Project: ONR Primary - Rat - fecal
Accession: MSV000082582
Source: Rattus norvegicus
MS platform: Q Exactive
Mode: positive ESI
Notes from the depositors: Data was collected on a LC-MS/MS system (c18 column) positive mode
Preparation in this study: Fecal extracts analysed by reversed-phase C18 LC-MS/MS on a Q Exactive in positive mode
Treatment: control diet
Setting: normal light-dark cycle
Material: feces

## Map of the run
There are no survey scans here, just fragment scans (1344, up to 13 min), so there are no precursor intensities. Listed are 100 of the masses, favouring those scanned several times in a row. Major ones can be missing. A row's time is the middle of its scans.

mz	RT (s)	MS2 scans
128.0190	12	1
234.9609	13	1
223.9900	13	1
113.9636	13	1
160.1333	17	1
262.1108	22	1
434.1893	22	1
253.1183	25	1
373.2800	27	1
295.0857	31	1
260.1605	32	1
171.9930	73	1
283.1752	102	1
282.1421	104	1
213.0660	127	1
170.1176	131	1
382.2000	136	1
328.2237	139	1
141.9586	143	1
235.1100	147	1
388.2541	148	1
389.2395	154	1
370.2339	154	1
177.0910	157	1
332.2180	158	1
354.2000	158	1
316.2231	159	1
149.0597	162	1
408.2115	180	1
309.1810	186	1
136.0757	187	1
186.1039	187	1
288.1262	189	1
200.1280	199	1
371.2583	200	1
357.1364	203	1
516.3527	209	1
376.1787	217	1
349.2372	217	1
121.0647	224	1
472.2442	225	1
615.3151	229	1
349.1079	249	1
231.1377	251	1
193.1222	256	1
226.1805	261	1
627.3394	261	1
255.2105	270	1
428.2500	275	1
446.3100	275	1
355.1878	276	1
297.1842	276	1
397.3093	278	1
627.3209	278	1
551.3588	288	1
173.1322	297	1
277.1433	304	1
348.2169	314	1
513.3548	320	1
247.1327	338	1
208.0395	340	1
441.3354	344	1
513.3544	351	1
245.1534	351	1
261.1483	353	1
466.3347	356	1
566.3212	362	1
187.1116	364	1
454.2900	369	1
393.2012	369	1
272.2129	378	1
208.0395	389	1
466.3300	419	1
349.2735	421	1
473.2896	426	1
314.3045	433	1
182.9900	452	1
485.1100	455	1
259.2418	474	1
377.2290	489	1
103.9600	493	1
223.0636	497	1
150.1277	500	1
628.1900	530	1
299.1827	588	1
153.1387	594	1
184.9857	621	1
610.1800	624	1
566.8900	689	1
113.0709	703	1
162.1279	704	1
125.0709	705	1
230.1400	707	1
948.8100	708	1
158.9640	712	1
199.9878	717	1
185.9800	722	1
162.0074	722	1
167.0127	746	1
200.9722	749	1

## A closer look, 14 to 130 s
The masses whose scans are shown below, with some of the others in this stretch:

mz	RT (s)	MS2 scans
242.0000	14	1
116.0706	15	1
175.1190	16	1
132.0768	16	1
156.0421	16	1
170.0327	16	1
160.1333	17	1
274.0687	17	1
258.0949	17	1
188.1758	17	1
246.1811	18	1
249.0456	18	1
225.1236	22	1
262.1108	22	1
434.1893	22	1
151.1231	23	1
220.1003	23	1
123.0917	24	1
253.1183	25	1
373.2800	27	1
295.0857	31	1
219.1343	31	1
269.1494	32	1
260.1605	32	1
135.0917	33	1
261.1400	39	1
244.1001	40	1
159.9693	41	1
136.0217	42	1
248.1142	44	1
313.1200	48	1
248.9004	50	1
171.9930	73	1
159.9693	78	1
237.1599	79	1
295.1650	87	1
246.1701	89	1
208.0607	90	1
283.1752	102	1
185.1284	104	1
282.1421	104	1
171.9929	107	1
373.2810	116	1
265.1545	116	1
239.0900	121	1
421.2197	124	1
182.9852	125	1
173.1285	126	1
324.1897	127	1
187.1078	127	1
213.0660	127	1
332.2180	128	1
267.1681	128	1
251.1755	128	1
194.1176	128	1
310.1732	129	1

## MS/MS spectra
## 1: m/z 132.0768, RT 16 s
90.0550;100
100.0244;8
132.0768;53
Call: [M+H]+ of C4H9N3O2; best candidate, uncertain: Creatine, CN(CC(=O)O)C(=N)N. (p = 0.55). Class: Carboxylic acids and derivatives. A better scan would help confirm this.
Candidates for C4H9N3O2 [M+H]+, with the chance of each:
- Creatine, CN(CC(=O)O)C(=N)N (55%)
- 2-carbamimidamidopropanoic acid, CC(NC(=N)N)C(=O)O (3%)
- not listed (42%)
Peak formulas, by exact mass:
- 90.0550: C3H8NO2+ (loss of CH2N2)
- 132.0768: C4H10N3O2+ (precursor)

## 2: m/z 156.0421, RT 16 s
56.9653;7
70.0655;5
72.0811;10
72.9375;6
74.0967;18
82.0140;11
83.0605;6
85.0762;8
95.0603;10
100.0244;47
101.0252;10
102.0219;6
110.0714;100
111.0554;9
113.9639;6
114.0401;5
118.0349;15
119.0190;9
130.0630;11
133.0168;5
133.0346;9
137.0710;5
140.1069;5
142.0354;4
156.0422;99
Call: Reads as inorganic or metal-containing ion. A better scan would help confirm this. (p = 0.78)

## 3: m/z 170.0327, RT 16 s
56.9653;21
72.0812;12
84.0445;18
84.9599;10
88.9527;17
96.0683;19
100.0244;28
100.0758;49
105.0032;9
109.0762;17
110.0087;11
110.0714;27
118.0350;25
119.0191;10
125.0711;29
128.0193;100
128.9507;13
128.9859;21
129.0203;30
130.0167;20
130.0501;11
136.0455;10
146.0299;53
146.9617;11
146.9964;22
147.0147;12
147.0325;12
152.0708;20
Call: Elutes with scan 1, and together they fit one molecule, C4H9N3O2, as [M+H]+ there and [M+K]+ here. So this ion is probably C4H9KN3O2+.

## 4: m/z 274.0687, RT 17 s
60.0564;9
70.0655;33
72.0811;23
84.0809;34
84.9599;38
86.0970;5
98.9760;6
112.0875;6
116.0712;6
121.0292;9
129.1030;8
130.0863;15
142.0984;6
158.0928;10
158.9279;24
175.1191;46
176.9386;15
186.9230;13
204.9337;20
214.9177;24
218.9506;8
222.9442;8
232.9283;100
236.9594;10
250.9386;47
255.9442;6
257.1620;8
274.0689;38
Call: Low-mass fragments fit 158.0928 C6H12N3O2+, 130.0863 C6H12NO2+, 116.0712 C5H10NO2+, 86.0970 C5H12N+, 84.0809 C5H10N+, 72.0811 C4H10N+, 70.0655 C4H8N+. Possible markers: 84.0809 (lysine or pipecolate immonium), 70.0655 (proline immonium).

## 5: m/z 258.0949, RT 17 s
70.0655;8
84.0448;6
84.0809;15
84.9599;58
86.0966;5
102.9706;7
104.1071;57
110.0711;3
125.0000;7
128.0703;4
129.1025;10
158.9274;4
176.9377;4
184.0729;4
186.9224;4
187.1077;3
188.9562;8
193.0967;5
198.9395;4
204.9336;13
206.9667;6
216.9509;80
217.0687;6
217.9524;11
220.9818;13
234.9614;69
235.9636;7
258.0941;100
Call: Low-mass fragments fit 104.1071 C5H14NO+, 86.0966 C5H12N+, 84.0809 C5H10N+, 84.0448 C4H6NO+, 70.0655 C4H8N+. Possible markers: 104.1071 (choline), 84.0809 (lysine or pipecolate immonium).

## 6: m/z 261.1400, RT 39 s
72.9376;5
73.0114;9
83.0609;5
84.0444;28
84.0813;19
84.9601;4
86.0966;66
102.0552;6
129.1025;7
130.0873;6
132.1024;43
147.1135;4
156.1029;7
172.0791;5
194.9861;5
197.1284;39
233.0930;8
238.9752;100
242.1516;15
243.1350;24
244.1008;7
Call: Low-mass fragments fit 132.1024 C6H14NO2+, 129.1025 C6H13N2O+, 102.0552 C4H8NO2+, 86.0966 C5H12N+, 84.0813 C5H10N+, 84.0444 C4H6NO+. Possible markers: 86.0966 (leucine or isoleucine immonium), 84.0813 (lysine or pipecolate immonium), 84.0444 (glutamate or glutamine fragment).

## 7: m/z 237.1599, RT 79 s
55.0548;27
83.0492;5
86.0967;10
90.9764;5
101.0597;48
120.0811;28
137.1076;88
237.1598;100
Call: Ion formula C13H21N2O2+; adduct and structure open. (p = 0.98).
Peak formulas, by exact mass:
- 55.0548: C4H7+ (loss of C9H14N2O2)
- 83.0492: C5H7O+ (loss of C8H14N2O)
- 86.0967: C5H12N+ (loss of C8H9NO2)
- 101.0597: C5H9O2+ (loss of C8H12N2)
- 120.0811: C8H10N+ (loss of C5H11NO2)
- 137.1076: C8H13N2+ (loss of C5H8O2)
- 237.1598: C13H21N2O2+ (precursor)

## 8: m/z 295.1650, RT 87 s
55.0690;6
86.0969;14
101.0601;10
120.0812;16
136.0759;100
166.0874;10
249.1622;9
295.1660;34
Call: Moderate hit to H-Tyr-Leu-OH, OC(=O)C(CC(C)C)NC(=O)C(N)Cc1ccc(O)cc1; C15H22N2O4 as [M+H]+. The formula is firmer than the structure.
Peak formulas, by exact mass:
- 86.0969: C5H12N+
- 120.0812: C8H10N+ (loss of C7H13NO4)
- 136.0759: C8H10NO+ (loss of C7H13NO3)
- 166.0874: C9H12NO2+ (loss of C6H11NO2)
- 295.1660: C15H23N2O4+ (precursor)

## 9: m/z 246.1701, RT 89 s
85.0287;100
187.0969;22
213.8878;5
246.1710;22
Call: Ion formula C12H24NO4+; adduct and structure open. (p = 0.93).
Peak formulas, by exact mass:
- 85.0287: C4H5O2+ (loss of C8H19NO2)
- 187.0969: C9H15O4+ (loss of C3H9N)
- 246.1710: C12H24NO4+ (precursor)

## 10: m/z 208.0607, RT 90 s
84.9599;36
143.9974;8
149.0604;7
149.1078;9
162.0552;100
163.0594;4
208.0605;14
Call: Likely formula C10H9NO4 ([M+H]+, ion C10H10NO4+). (p = 0.90).
Peak formulas, by exact mass:
- 149.0604: C9H9O2+ (loss of CHNO2)
- 162.0552: C9H8NO2+ (loss of CH2O2)
- 208.0605: C10H10NO4+ (precursor)

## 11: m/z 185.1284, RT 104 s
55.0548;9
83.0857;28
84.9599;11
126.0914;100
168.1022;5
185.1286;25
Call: Ion formula C9H17N2O2+; adduct and structure open. (p = 0.94).
Peak formulas, by exact mass:
- 55.0548: C4H7+ (loss of C5H10N2O2)
- 83.0857: C6H11+ (loss of C3H6N2O2)
- 126.0914: C7H12NO+ (loss of C2H5NO)
- 168.1022: C9H14NO2+ (loss of NH3)
- 185.1286: C9H17N2O2+ (precursor)

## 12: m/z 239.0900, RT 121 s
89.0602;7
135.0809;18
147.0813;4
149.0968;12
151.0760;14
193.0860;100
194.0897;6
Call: Likely formula C12H14O5 ([M+H]+, ion C12H15O5+). (p = 0.85).
Peak formulas, by exact mass:
- 89.0602: C4H9O2+ (loss of C8H6O3)
- 135.0809: C9H11O+ (loss of C3H4O4)
- 147.0813: C10H11O+ (loss of C2H4O4)
- 149.0968: C10H13O+ (loss of C2H2O4)
- 151.0760: C9H11O2+ (loss of C3H4O3)
- 193.0860: C11H13O3+ (loss of CH2O2)

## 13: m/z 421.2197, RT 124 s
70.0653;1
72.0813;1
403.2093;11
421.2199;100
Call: Ion formula C21H34NaO7+; adduct and structure open. A better scan would help confirm this. (p = 0.93).
Peak formulas, by exact mass:
- 403.2093: C21H32NaO6+ (loss of H2O)
- 421.2199: C21H34NaO7+ (precursor)

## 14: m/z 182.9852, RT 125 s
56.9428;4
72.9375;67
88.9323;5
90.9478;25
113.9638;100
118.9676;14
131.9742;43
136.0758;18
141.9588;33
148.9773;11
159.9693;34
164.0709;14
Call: Reads as inorganic or metal-containing ion. (p = 0.80)

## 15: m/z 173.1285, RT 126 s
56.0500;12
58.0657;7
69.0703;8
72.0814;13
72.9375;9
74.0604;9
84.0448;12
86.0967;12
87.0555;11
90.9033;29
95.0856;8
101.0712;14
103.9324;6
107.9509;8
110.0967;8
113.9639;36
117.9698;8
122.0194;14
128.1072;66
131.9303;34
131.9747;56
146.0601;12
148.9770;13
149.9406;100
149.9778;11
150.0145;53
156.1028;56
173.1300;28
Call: Ion formula probably C8H17N2O2+. A better scan would help confirm this. Much of the strong signal is not assigned to this ion.

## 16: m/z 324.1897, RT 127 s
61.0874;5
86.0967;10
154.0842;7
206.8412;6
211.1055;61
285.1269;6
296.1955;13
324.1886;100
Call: Ion formula probably C14H27N3NaO4+. A better scan would help confirm this. (p = 0.73).
Peak formulas, by exact mass:
- 86.0967: C5H12N+
- 154.0842: C6H13NNaO2+ (loss of C8H14N2O2)
- 211.1055: C8H16N2NaO3+ (loss of C6H11NO)
- 296.1955: C13H27N3NaO3+ (loss of CO)
- 324.1886: C14H27N3NaO4+ (precursor)

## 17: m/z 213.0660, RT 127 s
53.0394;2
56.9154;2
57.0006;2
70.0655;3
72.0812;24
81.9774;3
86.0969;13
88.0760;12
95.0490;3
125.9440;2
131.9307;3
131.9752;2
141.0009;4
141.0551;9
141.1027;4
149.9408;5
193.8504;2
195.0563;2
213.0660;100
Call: Low-mass fragments fit 88.0760 C4H10NO+, 72.0812 C4H10N+, 70.0655 C4H8N+, 53.0394 C4H5+.

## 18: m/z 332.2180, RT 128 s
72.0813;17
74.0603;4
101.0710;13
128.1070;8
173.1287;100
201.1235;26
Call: Likely formula C15H29N3O5 ([M+H]+, ion C15H30N3O5+). (p = 1.00).
Candidates for C15H29N3O5 [M+H]+, with the chance of each:
- Thr-Val-Leu, CC(C)CC(NC(=O)C(NC(=O)C(N)C(C)O)C(C)C)C(=O)O (21%)
- Thr-Val-Ile, CCC(C)C(NC(=O)C(NC(=O)C(N)C(C)O)C(C)C)C(=O)O (9%)
- not listed (70%)
Peak formulas, by exact mass:
- 72.0813: C4H10N+
- 74.0603: C3H8NO+
- 101.0710: C4H9N2O+
- 128.1070: C7H14NO+
- 173.1287: C8H17N2O2+ (loss of C7H13NO3)
- 201.1235: C9H17N2O3+ (loss of C6H13NO2)

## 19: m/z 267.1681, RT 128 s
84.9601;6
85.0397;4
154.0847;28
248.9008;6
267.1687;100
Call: Ion formula probably C12H24N2NaO3+. This ion alone may not settle the call. (p = 0.71).
Peak formulas, by exact mass:
- 85.0397: C3H5N2O+ (loss of C9H19NaO2)
- 154.0847: C6H13NNaO2+ (loss of C6H11NO)
- 267.1687: C12H24N2NaO3+ (precursor)

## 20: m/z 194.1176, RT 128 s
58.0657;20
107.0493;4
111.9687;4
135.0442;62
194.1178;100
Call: [M]+ of C11H16NO2; a weak lead is (4-carboxyphenyl)methyl-trimethylazanium, C[N+](C)(C)Cc1ccc(C(=O)O)cc1 or something close to it. (p = 0.52).
Candidates for C11H16NO2 [M]+, with the chance of each:
- (4-carboxyphenyl)methyl-trimethylazanium, C[N+](C)(C)Cc1ccc(C(=O)O)cc1 (48%)
- (3-carboxyphenyl)methyl-trimethylazanium, C[N+](C)(C)Cc1cccc(C(=O)O)c1 (6%)
- not listed (46%)
Peak formulas, by exact mass:
- 58.0657: C3H8N+ (loss of C8H8O2)
- 107.0493: C7H7O+ (loss of C4H9NO)
- 135.0442: C8H7O2+ (loss of C3H9N)
- 194.1178: C11H16NO2+ (precursor)

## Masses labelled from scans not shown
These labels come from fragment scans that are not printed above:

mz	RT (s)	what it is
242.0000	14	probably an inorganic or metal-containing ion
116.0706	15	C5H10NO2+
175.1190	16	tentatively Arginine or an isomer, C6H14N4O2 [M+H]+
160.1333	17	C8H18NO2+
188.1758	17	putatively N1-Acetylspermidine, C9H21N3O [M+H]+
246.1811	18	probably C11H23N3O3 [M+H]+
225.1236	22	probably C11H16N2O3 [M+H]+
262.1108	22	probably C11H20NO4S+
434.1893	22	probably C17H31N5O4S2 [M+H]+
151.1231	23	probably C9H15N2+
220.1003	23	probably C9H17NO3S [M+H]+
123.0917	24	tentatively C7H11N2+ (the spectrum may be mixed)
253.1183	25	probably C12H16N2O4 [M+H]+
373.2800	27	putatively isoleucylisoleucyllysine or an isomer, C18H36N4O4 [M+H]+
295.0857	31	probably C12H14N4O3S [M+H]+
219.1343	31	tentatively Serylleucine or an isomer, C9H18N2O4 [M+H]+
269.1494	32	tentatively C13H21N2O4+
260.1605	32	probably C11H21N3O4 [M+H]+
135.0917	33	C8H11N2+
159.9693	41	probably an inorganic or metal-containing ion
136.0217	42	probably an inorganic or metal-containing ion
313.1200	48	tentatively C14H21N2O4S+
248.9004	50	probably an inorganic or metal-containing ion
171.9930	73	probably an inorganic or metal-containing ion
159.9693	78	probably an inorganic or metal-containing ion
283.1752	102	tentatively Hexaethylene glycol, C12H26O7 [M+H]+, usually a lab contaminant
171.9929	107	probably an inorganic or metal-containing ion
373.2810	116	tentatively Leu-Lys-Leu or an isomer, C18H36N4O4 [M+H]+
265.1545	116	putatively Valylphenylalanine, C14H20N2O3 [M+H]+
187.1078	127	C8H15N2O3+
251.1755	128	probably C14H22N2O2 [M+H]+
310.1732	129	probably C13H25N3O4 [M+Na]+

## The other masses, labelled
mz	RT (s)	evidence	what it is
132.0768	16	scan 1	tentatively Creatine, C4H9N3O2 [M+H]+
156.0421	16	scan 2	probably an inorganic or metal-containing ion
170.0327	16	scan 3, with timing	probably [M+K]+ of the molecule that gives 132.0768 (tentatively Creatine)
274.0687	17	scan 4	unassigned
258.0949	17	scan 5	unassigned
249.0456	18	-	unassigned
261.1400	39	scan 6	unassigned
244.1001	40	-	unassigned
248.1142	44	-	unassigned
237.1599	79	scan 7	C13H21N2O2+
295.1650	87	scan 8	tentatively H-Tyr-Leu-OH or an isomer, C15H22N2O4 [M+H]+
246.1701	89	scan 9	C12H24NO4+
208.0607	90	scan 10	probably C10H9NO4 [M+H]+
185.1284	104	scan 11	C9H17N2O2+
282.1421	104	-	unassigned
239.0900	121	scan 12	probably C12H14O5 [M+H]+
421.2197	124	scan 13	probably C21H34NaO7+
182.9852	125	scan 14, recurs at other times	probably an inorganic or metal-containing ion (perhaps background, or a peak's tail)
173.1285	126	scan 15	tentatively C8H17N2O2+ (the spectrum may be mixed)
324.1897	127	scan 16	tentatively C14H27N3NaO4+
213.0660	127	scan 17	unassigned
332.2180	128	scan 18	probably C15H29N3O5 [M+H]+
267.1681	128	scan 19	tentatively C12H24N2NaO3+
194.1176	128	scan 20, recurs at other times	tentatively (4-carboxyphenyl)methyl-trimethylazanium or an isomer, C11H16NO2 [M]+, usually a lab contaminant (perhaps background, or a peak's tail)

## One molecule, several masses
- At 16 s, 2 masses probably come from one molecule, tentatively Creatine (C4H9N3O2): 132.0768 [M+H]+ and 170.0327 [M+K]+.